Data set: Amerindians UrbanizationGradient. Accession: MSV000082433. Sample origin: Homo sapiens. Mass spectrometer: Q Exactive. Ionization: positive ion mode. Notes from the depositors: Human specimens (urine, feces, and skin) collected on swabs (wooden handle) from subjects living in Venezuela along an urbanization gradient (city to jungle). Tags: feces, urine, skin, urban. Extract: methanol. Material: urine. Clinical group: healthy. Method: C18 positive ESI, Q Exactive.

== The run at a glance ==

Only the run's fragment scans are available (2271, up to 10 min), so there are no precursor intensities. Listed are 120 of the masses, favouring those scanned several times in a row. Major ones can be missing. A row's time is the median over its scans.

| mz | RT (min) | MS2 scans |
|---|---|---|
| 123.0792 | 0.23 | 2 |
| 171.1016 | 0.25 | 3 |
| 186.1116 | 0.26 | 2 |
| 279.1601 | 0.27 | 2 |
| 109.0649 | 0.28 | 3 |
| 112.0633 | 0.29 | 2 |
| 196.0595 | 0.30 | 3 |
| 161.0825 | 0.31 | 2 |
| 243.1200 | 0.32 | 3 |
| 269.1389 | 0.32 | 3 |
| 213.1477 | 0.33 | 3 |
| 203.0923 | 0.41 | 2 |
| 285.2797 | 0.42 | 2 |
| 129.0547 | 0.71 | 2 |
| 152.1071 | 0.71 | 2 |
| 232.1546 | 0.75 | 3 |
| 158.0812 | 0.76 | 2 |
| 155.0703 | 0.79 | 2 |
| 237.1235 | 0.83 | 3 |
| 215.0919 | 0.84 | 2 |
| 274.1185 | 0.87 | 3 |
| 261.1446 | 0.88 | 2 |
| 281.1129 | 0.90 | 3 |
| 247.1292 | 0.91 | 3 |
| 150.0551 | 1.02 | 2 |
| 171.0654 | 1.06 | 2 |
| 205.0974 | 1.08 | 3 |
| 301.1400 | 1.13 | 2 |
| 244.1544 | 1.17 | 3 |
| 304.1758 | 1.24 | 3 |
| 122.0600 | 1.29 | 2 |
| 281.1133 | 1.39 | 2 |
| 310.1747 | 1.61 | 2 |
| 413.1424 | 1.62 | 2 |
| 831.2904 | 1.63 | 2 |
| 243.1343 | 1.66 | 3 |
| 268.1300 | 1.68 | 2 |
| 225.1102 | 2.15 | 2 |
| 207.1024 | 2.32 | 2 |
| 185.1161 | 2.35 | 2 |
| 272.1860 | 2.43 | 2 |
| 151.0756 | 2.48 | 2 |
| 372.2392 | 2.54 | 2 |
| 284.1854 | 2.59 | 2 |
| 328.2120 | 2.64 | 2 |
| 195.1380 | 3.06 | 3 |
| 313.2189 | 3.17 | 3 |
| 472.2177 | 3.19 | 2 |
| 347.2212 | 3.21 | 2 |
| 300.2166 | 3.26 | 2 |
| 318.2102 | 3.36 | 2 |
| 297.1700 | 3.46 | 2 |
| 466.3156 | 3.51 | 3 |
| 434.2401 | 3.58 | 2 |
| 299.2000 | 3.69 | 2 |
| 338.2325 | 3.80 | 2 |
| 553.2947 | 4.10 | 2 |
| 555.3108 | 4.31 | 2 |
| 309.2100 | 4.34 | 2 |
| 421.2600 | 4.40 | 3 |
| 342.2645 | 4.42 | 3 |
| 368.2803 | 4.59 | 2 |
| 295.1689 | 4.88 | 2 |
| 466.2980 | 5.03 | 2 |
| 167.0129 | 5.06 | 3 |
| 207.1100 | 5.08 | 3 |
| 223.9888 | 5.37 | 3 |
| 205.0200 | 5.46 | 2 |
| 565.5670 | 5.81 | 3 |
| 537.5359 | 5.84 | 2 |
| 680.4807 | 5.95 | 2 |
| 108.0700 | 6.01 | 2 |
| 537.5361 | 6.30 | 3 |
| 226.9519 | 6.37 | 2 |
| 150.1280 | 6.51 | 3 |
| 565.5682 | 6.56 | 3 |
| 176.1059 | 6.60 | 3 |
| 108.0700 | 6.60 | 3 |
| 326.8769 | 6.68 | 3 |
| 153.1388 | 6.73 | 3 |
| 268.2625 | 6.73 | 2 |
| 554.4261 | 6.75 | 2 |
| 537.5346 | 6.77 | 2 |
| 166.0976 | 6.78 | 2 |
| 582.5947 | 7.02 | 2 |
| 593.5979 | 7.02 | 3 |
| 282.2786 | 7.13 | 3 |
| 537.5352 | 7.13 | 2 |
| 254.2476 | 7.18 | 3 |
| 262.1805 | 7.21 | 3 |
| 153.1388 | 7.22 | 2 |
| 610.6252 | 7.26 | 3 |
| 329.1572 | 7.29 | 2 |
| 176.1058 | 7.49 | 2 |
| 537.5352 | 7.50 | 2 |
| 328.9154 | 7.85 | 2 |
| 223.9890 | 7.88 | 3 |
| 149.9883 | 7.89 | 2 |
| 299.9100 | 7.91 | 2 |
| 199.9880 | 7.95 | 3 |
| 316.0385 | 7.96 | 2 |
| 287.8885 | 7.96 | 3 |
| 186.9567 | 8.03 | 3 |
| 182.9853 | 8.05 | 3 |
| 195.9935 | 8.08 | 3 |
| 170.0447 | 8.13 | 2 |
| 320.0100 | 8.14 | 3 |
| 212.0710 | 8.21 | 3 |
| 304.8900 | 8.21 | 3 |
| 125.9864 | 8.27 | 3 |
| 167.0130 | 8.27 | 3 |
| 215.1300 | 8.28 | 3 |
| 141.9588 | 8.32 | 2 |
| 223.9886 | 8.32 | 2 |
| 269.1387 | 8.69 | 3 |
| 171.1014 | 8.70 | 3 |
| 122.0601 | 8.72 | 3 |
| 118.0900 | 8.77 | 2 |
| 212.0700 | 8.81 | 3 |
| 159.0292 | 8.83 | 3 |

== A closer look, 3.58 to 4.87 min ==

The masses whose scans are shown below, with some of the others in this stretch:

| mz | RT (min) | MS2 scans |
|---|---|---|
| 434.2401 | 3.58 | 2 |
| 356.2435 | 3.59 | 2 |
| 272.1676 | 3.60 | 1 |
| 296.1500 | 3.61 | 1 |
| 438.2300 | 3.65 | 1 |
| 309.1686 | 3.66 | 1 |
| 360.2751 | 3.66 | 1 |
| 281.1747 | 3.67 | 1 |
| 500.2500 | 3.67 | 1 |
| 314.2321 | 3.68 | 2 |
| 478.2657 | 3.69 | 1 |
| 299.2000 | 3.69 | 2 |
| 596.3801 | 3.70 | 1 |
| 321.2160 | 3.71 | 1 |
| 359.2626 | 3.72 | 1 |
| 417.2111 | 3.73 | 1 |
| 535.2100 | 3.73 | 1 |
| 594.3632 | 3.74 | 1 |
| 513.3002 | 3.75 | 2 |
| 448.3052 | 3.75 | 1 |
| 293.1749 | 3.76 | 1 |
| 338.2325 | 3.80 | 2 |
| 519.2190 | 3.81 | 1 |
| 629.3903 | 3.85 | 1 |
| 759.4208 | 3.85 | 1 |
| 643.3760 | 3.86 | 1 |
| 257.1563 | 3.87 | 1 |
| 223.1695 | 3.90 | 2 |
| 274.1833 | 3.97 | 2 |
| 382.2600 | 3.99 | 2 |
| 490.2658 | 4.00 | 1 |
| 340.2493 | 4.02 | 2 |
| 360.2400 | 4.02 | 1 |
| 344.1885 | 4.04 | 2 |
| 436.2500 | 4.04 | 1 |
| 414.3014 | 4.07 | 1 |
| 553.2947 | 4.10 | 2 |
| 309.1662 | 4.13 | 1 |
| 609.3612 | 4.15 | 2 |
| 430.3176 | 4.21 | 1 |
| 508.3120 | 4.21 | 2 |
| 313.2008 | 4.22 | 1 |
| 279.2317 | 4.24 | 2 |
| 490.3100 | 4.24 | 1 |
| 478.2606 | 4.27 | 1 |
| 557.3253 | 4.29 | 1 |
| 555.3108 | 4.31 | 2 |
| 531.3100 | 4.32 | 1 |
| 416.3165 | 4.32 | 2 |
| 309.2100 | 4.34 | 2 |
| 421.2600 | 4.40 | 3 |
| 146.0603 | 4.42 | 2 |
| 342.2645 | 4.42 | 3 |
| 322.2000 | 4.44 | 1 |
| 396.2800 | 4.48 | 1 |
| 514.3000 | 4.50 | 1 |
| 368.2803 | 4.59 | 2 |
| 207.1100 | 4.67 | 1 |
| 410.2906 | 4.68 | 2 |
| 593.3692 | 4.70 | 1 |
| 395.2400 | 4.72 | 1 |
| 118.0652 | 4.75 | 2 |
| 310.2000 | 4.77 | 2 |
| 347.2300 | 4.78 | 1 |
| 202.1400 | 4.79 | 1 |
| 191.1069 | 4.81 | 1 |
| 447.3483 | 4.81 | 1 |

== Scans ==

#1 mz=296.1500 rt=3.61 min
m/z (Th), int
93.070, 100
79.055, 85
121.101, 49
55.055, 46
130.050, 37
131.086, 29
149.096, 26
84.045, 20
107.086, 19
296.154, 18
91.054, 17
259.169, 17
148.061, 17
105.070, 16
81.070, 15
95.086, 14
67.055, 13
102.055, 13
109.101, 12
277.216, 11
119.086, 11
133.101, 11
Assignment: Ion C15H22NO5+, likely [M+H]+ of C15H21NO5; structure open. (p = 0.83).
Annotated peaks: 149.096 C10H13O+; 148.061 C5H10NO4+; 133.101 C10H13+; 131.086 C10H11+; 130.050 C5H8NO3+; 121.101 C9H13+; 119.086 C9H11+; 109.101 C8H13+; 107.086 C8H11+; 105.070 C8H9+; 102.055 C4H8NO2+; 95.086 C7H11+; 93.070 C7H9+; 91.054 C7H7+; 84.045 C4H6NO+; 81.070 C6H9+; 79.055 C6H7+; 67.055 C5H7+; 55.055 C4H7+

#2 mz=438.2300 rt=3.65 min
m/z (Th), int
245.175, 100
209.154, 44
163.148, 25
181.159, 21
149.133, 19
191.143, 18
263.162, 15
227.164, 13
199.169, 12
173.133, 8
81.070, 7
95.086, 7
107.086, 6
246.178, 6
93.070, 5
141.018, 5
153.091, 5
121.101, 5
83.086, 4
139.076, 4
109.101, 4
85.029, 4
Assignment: Best ion formula, uncertain: C21H37NNaO5S+. Another ion of the same compound would help confirm this. (p = 0.51).
Annotated peaks: 263.162 C14H24NaO3+; 245.175 C13H25O4+; 227.164 C13H23O3+; 209.154 C13H21O2+; 199.169 C12H23O2+; 191.143 C13H19O+; 181.159 C12H21O+; 173.133 C13H17+; 163.148 C12H19+; 153.091 C9H13O2+; 149.133 C11H17+; 141.018 C6H5O4+; 139.076 C8H11O2+; 121.101 C9H13+; 107.086 C8H11+; 95.086 C7H11+; 93.070 C7H9+; 83.086 C6H11+; 81.070 C6H9+

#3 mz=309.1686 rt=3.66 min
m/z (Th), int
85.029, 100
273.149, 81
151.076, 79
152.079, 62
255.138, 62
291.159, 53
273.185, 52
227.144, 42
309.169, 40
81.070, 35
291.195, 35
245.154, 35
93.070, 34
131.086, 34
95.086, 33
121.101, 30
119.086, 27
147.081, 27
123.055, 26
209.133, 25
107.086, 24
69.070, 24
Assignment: Best ion formula, uncertain: C17H25O5+. This scan alone may not settle the call. (p = 0.85).
Annotated peaks: 309.169 C17H25O5+ (precursor); 291.159 C17H23O4+ loss of H2O; 273.149 C17H21O3+ loss of 2 H2O; 255.138 C17H19O2+ loss of 3 H2O; 245.154 C16H21O2+ loss of CH2O2 + H2O; 227.144 C16H19O+; 209.133 C16H17+; 151.076 C9H11O2+; 147.081 C10H11O+; 131.086 C10H11+; 121.101 C9H13+; 119.086 C9H11+; 107.086 C8H11+; 95.086 C7H11+; 93.070 C7H9+; 85.029 C4H5O2+; 81.070 C6H9+; 69.070 C5H9+

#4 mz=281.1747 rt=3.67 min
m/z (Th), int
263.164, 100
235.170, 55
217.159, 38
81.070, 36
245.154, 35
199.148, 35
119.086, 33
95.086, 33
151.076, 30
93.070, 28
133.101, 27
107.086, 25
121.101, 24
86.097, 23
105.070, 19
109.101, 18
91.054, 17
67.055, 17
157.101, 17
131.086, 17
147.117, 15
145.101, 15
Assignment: Neutral losses: H2O to 263.164, 2 H2O to 245.154, CH2O2 to 235.170, CH2O2 + H2O to 217.159. Small ions: 147.117 C11H15+, 145.101 C11H13+, 133.101 C10H13+, 131.086 C10H11+, 121.101 C9H13+, 119.086 C9H11+, 109.101 C8H13+, 107.086 C8H11+, 105.070 C8H9+, 95.086 C7H11+, 93.070 C7H9+, 91.054 C7H7+, 86.097 C5H12N+, 81.070 C6H9+, 67.055 C5H7+. Possible markers: 91.054 (benzyl or tropylium), 86.097 (leucine or isoleucine immonium). Formula: undetermined. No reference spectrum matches.

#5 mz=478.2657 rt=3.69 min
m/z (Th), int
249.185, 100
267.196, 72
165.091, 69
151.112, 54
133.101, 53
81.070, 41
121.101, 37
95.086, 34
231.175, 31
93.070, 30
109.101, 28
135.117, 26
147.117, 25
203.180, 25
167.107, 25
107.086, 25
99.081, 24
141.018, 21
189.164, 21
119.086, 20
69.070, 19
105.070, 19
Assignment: Ion C22H40NO10+, likely [M+NH4]+ of C22H36O10; structure open. (p = 1.00).
Annotated peaks: 267.196 C16H27O3+; 249.185 C16H25O2+; 231.175 C16H23O+; 203.180 C15H23+; 189.164 C14H21+; 167.107 C10H15O2+; 165.091 C10H13O2+; 151.112 C10H15O+; 147.117 C11H15+; 141.018 C6H5O4+; 135.117 C10H15+; 133.101 C10H13+; 121.101 C9H13+; 119.086 C9H11+; 109.101 C8H13+; 107.086 C8H11+; 105.070 C8H9+; 99.081 C6H11O+; 95.086 C7H11+; 93.070 C7H9+; 81.070 C6H9+; 69.070 C5H9+

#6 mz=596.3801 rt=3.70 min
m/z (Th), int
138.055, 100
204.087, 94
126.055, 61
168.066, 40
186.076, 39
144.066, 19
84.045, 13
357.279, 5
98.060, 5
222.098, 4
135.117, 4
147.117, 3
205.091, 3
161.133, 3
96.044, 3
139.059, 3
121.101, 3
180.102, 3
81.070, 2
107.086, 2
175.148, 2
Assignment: Tentatively CC(=O)NC1C(OC2CC3C4CCC(C(C)CCC(=O)O)C4(C)CCC3C3(C)CCC(O)CC23)OC(CO)C(O)C1O or a related isomer (C32H53NO9, [M+H]+). (p = 0.52). Class: Steroids and steroid derivatives.
Possible structures for C32H53NO9 [M+H]+ (probability): CC(=O)NC1C(OC2CC3C4CCC(C(C)CCC(=O)O)C4(C)CCC3C3(C)CCC(O)CC23)OC(CO)C(O)C1O, p=11%; CC(=O)NC1C(OC2CCC3(C)C(C2)CC(O)C2C3CCC3(C)C(C(C)CCC(=O)O)CCC23)OC(CO)C(O)C1O, p=8%; CC(=O)NC1C(OC2CC3CC(O)CCC3(C)C3CCC4(C)C(C(C)CCC(=O)O)CCC4C23)OC(CO)C(O)C1O, p=5%; CC(=O)NC1C(OC2CCC3(C)C(CCC4C3CC(O)C3(C)C(C(C)CCC(=O)O)CCC43)C2)OC(CO)C(O)C1O, p=5%; CC(=O)NC1C(OC2CCC3(C)C(C2)C(O)CC2C4CCC(C(C)CCC(=O)O)C4(C)CCC23)OC(CO)C(O)C1O, p=4%; something else, p=67%
Annotated peaks: 357.279 C24H37O2+; 204.087 C8H14NO5+; 186.076 C8H12NO4+; 168.066 C8H10NO3+; 144.066 C6H10NO3+; 138.055 C7H8NO2+; 126.055 C6H8NO2+; 98.060 C5H8NO+; 84.045 C4H6NO+

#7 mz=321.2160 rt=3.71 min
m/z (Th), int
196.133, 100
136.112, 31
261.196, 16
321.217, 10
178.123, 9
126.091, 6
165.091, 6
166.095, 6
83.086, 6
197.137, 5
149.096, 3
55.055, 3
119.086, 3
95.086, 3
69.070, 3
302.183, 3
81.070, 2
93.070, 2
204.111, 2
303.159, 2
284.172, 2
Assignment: Best ion formula, uncertain: C18H29N2O3+. (p = 0.81).
Annotated peaks: 321.217 C18H29N2O3+ (precursor); 261.196 C16H25N2O+ loss of C2H4O2; 196.133 C11H18NO2+; 178.123 C11H16NO+; 165.091 C10H13O2+; 136.112 C9H14N+; 126.091 C7H12NO+; 83.086 C6H11+

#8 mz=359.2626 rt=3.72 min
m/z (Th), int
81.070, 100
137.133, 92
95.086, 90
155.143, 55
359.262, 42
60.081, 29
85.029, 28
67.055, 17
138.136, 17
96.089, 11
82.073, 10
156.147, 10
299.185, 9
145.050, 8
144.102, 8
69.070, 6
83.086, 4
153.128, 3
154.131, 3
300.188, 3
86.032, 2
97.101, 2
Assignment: Small ions: 137.133 C10H17+, 95.086 C7H11+, 85.029 C4H5O2+, 81.070 C6H9+, 69.070 C5H9+, 67.055 C5H7+, 60.081 C3H10N+. Possible markers: 85.029 (the acylcarnitine marker). Formula: undetermined. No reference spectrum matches.

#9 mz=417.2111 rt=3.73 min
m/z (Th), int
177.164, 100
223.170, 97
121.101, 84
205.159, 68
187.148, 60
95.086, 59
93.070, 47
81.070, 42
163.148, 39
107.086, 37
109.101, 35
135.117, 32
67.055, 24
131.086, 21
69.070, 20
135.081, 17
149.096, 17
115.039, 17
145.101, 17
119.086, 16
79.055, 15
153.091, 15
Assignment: Best ion formula, uncertain: C20H33O9+. (p = 0.63).
Annotated peaks: 223.170 C14H23O2+; 205.159 C14H21O+; 187.148 C14H19+; 177.164 C13H21+; 163.148 C12H19+; 153.091 C9H13O2+; 149.096 C10H13O+; 145.101 C11H13+; 135.117 C10H15+; 135.081 C9H11O+; 131.086 C10H11+; 121.101 C9H13+; 119.086 C9H11+; 115.039 C5H7O3+; 109.101 C8H13+; 107.086 C8H11+; 95.086 C7H11+; 93.070 C7H9+; 81.070 C6H9+; 79.055 C6H7+; 69.070 C5H9+; 67.055 C5H7+

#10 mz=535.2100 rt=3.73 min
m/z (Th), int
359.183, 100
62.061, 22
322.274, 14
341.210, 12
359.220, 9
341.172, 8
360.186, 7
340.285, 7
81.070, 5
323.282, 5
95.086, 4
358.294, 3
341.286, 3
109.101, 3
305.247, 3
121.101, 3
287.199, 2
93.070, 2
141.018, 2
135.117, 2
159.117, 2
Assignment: Small ions: 81.070 C6H9+, 62.061 C2H8NO+. Formula: undetermined. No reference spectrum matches.

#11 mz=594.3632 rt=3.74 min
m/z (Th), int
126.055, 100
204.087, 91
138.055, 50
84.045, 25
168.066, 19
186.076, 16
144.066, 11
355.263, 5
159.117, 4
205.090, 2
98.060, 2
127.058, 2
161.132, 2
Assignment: Tentatively CC(=O)NC1C(OC2C=C3CC(O)CCC3(C)C3CCC4(C)C(C(C)CCC(=O)O)CCC4C23)OC(CO)C(O)C1O or a related isomer (C32H51NO9, [M+H]+). (p = 0.51). Class: Steroids and steroid derivatives.
Possible structures (probability): CC(=O)NC1C(OC2C=C3CC(O)CCC3(C)C3CCC4(C)C(C(C)CCC(=O)O)CCC4C23)OC(CO)C(O)C1O as [M+H]+, p=34%; CC(=O)NC1C(OC2CCC3(C)C(C2)C(O)C(O)C2C4CCC(C(C)CCC(=O)O)C4(C)CCC23)OC(CO)C(O)C1O as [M+H-H2O]+, p=8%; something else, p=58%
Annotated peaks: 355.263 C24H35O2+; 204.087 C8H14NO5+; 186.076 C8H12NO4+; 168.066 C8H10NO3+; 159.117 C12H15+; 144.066 C6H10NO3+; 138.055 C7H8NO2+; 126.055 C6H8NO2+; 84.045 C4H6NO+

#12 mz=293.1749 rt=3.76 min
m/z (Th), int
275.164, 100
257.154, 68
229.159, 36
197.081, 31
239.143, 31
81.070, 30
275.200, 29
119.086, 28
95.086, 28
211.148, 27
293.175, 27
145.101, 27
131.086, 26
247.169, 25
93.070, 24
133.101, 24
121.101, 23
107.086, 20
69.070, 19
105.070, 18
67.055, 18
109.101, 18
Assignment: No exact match. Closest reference: 12,15-dihydroxy-7-methyl-8-oxabicyclo[11.3.0]hexadeca-2,10-dien-9-one, CC1CCCC=CC2CC(O)CC2C(O)C=CC(=O)O1 ([M+H-H2O]+ 263.1642), shifted by +30.0106 (+CH2O). That gives C17H25O4+. The formula is firmer than the structure.
Annotated peaks: 293.175 C17H25O4+ (precursor); 275.164 C17H23O3+ loss of H2O; 257.154 C17H21O2+ loss of 2 H2O; 247.169 C16H23O2+ loss of CH2O2; 239.143 C17H19O+ loss of 3 H2O; 229.159 C16H21O+ loss of CH2O2 + H2O; 145.101 C11H13+; 133.101 C10H13+; 131.086 C10H11+; 121.101 C9H13+; 119.086 C9H11+; 109.101 C8H13+; 107.086 C8H11+; 105.070 C8H9+; 95.086 C7H11+; 93.070 C7H9+; 81.070 C6H9+; 67.055 C5H7+

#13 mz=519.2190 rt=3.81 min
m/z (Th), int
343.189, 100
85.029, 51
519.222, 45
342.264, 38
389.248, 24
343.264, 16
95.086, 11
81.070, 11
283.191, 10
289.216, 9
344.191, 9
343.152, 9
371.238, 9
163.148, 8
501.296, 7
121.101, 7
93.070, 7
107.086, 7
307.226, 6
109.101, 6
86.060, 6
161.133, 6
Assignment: Ion C25H36NaO10+, likely [M+Na]+ of C25H36O10; structure open. (p = 0.96).
Possible structures for C25H36O10 [M+Na]+ (probability): alpha-CMBHC glucuronide, Cc1c(C)c2c(c(C)c1OC1OC(C(=O)O)C(O)C(O)C1O)CCC(C)(CCCC(C)C(=O)O)O2, p=10%; something else, p=90%
Annotated peaks: 519.222 C25H36NaO10+ (precursor); 343.189 C19H28NaO4+; 343.152 C18H24NaO5+; 289.216 C19H29O2+; 283.191 C16H27O4+; 163.148 C12H19+; 161.133 C12H17+; 121.101 C9H13+; 109.101 C8H13+; 107.086 C8H11+; 95.086 C7H11+; 93.070 C7H9+; 85.029 C4H5O2+; 81.070 C6H9+

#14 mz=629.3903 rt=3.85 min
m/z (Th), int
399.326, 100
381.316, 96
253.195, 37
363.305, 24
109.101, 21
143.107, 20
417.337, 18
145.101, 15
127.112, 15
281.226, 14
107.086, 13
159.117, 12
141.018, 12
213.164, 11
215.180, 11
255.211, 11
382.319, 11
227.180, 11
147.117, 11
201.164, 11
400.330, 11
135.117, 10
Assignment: Ion C33H57O11+, likely [M+H]+ of C33H56O11; structure open. (p = 0.93). Class: Steroids and steroid derivatives.
Annotated peaks: 417.337 C27H45O3+; 399.326 C27H43O2+; 281.226 C21H29+; 255.211 C19H27+; 253.195 C19H25+; 227.180 C17H23+; 215.180 C16H23+; 213.164 C16H21+; 201.164 C15H21+; 159.117 C12H15+; 147.117 C11H15+; 145.101 C11H13+; 143.107 C8H15O2+; 141.018 C6H5O4+; 135.117 C10H15+; 127.112 C8H15O+; 109.101 C8H13+; 107.086 C8H11+

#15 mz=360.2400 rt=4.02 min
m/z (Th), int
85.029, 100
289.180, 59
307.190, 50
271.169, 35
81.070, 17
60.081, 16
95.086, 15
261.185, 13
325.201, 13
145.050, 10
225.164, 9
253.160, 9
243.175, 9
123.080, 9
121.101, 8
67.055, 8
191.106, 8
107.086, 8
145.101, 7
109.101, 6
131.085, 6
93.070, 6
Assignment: [M+H]+ of CAR 11:1;O2, C18H33NO6 (rule-based lipid annotation).
Annotated peaks: 325.201 C18H29O5+ loss of H2O + NH3; 307.190 C18H27O4+ loss of 2 H2O + NH3; 289.180 C18H25O3+; 271.169 C18H23O2+; 261.185 C17H25O2+; 243.175 C17H23O+; 225.164 C17H21+; 191.106 C12H15O2+; 145.101 C11H13+; 145.050 C6H9O4+; 131.085 C10H11+; 123.080 C8H11O+; 121.101 C9H13+; 109.101 C8H13+; 107.086 C8H11+; 95.086 C7H11+; 93.070 C7H9+; 85.029 C4H5O2+; 81.070 C6H9+; 67.055 C5H7+; 60.081 C3H10N+

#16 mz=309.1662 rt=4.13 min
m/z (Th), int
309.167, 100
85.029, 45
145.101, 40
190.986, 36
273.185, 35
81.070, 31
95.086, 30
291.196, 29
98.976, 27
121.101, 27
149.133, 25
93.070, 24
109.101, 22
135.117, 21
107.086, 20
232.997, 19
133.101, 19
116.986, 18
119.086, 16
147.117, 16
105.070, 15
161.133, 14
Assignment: Best ion formula, uncertain: C15H26NaO5+. (p = 0.56).
Annotated peaks: 309.167 C15H26NaO5+ (precursor); 161.133 C12H17+; 149.133 C11H17+; 147.117 C11H15+; 145.101 C11H13+; 135.117 C10H15+; 133.101 C10H13+; 121.101 C9H13+; 119.086 C9H11+; 109.101 C8H13+; 107.086 C8H11+; 105.070 C8H9+; 95.086 C7H11+; 93.070 C7H9+; 85.029 C4H5O2+; 81.070 C6H9+

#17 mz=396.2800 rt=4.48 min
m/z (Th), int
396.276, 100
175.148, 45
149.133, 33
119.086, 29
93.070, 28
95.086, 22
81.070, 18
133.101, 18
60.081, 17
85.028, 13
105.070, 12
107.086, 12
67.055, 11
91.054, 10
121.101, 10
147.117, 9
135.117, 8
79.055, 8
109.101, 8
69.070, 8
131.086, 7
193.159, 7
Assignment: Small ions: 149.133 C11H17+, 147.117 C11H15+, 135.117 C10H15+, 133.101 C10H13+, 131.086 C10H11+, 121.101 C9H13+, 119.086 C9H11+, 109.101 C8H13+, 107.086 C8H11+, 105.070 C8H9+, 95.086 C7H11+, 93.070 C7H9+, 91.054 C7H7+, 85.028 C4H5O2+, 81.070 C6H9+, 79.055 C6H7+, 69.070 C5H9+, 67.055 C5H7+, 60.081 C3H10N+. Possible markers: 91.054 (benzyl or tropylium), 85.028 (the acylcarnitine marker). Formula: undetermined. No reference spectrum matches.

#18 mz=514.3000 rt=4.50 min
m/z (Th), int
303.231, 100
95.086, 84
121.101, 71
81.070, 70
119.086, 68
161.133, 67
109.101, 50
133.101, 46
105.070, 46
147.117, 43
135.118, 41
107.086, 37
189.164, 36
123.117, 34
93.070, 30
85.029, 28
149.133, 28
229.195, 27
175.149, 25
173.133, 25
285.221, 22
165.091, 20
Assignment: Small ions: 173.133 C13H17+, 161.133 C12H17+, 149.133 C11H17+, 147.117 C11H15+, 135.118 C10H15+, 133.101 C10H13+, 123.117 C9H15+, 121.101 C9H13+, 119.086 C9H11+, 109.101 C8H13+, 107.086 C8H11+, 105.070 C8H9+, 95.086 C7H11+, 93.070 C7H9+, 85.029 C4H5O2+, 81.070 C6H9+. Tentative formulas, best first: C26H44NO9+ 0.42. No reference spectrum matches.

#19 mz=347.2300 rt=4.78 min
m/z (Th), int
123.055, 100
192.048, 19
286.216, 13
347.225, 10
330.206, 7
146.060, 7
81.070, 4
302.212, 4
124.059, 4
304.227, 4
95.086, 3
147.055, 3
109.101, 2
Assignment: Tentative formulas, best first: C15H31N4O5+ 0.23; C18H32N2NaO3+ 0.09. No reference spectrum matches.

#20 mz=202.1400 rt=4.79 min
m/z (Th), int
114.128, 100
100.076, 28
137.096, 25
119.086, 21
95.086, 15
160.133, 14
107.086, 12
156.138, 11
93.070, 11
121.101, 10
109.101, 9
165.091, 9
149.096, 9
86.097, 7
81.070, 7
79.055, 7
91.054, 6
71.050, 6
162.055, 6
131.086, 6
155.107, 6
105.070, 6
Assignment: Formula: undetermined. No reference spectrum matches.

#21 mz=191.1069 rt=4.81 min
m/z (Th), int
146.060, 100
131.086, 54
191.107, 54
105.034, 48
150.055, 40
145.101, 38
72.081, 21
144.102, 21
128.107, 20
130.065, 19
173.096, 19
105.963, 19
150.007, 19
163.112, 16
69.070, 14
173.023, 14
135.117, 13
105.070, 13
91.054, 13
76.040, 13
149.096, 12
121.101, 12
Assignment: Ion formula C12H15O2+; adduct and structure open. This scan alone may not settle the call.

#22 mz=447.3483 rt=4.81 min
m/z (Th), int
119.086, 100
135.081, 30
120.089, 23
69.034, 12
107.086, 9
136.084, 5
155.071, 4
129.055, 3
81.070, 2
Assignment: Best ion formula, uncertain: C28H47O4+. This scan alone may not settle the call. (p = 0.76).
Annotated peaks: 155.071 C8H11O3+; 135.081 C9H11O+; 119.086 C9H11+; 107.086 C8H11+; 69.034 C4H5O+

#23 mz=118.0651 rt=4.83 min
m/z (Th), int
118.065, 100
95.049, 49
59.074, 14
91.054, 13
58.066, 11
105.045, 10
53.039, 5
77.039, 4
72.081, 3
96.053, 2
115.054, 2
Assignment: Ion formula C8H8N+; adduct and structure open.

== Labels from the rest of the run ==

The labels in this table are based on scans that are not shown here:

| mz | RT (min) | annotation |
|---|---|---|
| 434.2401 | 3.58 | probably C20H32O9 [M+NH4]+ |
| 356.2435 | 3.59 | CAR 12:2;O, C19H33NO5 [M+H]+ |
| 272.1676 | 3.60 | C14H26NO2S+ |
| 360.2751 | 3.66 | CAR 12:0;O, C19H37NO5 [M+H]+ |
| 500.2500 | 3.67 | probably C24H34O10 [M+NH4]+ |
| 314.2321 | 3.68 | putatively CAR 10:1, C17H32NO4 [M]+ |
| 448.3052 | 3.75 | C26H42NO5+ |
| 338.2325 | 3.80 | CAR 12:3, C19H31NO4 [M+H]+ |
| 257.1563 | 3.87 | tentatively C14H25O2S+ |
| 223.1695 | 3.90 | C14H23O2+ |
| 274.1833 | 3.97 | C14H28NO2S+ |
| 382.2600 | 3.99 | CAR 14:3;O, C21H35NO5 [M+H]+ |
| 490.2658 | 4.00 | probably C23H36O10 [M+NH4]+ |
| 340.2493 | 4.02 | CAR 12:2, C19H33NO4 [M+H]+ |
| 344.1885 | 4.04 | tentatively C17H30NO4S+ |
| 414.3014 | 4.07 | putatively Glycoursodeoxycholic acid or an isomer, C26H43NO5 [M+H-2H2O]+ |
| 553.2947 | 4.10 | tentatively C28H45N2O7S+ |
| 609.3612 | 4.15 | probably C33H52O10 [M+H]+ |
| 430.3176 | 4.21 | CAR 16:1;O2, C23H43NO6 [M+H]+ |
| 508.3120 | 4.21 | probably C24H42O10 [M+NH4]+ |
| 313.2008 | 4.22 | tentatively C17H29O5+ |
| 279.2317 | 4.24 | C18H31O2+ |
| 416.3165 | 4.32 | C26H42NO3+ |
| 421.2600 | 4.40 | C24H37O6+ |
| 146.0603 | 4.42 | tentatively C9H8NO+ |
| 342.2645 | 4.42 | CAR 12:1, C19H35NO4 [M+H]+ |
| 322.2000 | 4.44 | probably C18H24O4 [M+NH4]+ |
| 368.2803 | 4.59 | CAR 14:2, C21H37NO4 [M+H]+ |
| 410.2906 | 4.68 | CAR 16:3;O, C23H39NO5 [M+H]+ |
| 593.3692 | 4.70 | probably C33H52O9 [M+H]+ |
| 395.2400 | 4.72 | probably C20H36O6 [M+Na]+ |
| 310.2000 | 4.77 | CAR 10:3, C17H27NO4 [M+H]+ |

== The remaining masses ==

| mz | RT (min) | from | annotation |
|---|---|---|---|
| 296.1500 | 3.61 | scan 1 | probably C15H21NO5 [M+H]+ |
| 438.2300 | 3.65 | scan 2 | tentatively C21H37NNaO5S+ |
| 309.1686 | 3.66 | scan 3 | tentatively C17H25O5+ |
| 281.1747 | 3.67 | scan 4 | unknown |
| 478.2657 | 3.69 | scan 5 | probably C22H36O10 [M+NH4]+ |
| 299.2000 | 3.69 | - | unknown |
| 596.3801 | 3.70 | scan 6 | tentatively CC(=O)NC1C(OC2CC3C4CCC(C(C)CCC(=O)O)C4(C)CCC3C3(C)CCC(O)CC23)OC(CO)C(O)C1O or an isomer, C32H53NO9 [M+H]+ |
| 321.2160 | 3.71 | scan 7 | tentatively C18H29N2O3+ |
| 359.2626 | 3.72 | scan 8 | unknown |
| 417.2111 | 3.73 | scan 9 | tentatively C20H33O9+ |
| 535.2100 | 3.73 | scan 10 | unknown |
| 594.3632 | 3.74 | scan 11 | tentatively CC(=O)NC1C(OC2C=C3CC(O)CCC3(C)C3CCC4(C)C(C(C)CCC(=O)O)CCC4C23)OC(CO)C(O)C1O or an isomer, C32H51NO9 [M+H]+ |
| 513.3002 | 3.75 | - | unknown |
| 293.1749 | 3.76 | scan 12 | C17H25O4+ |
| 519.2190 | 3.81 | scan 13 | probably C25H36O10 [M+Na]+ |
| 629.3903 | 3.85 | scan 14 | probably C33H56O11 [M+H]+ |
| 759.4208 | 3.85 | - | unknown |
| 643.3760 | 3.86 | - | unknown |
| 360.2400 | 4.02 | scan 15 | CAR 11:1;O2, C18H33NO6 [M+H]+ |
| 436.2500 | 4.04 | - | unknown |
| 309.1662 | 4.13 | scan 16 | tentatively C15H26NaO5+ |
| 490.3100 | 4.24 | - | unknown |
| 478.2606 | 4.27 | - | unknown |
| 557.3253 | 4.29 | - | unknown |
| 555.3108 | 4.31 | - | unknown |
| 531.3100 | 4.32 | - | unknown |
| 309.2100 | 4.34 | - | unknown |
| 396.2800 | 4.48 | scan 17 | unknown |
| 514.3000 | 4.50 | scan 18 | unknown |
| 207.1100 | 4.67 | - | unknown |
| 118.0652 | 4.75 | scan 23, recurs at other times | probably C8H8N+ (perhaps background, or a peak's tail) |
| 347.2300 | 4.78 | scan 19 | unknown |
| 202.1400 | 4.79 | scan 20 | unknown |
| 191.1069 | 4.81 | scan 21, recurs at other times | probably C12H15O2+ (perhaps background, or a peak's tail) |
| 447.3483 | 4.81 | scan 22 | tentatively C28H47O4+ |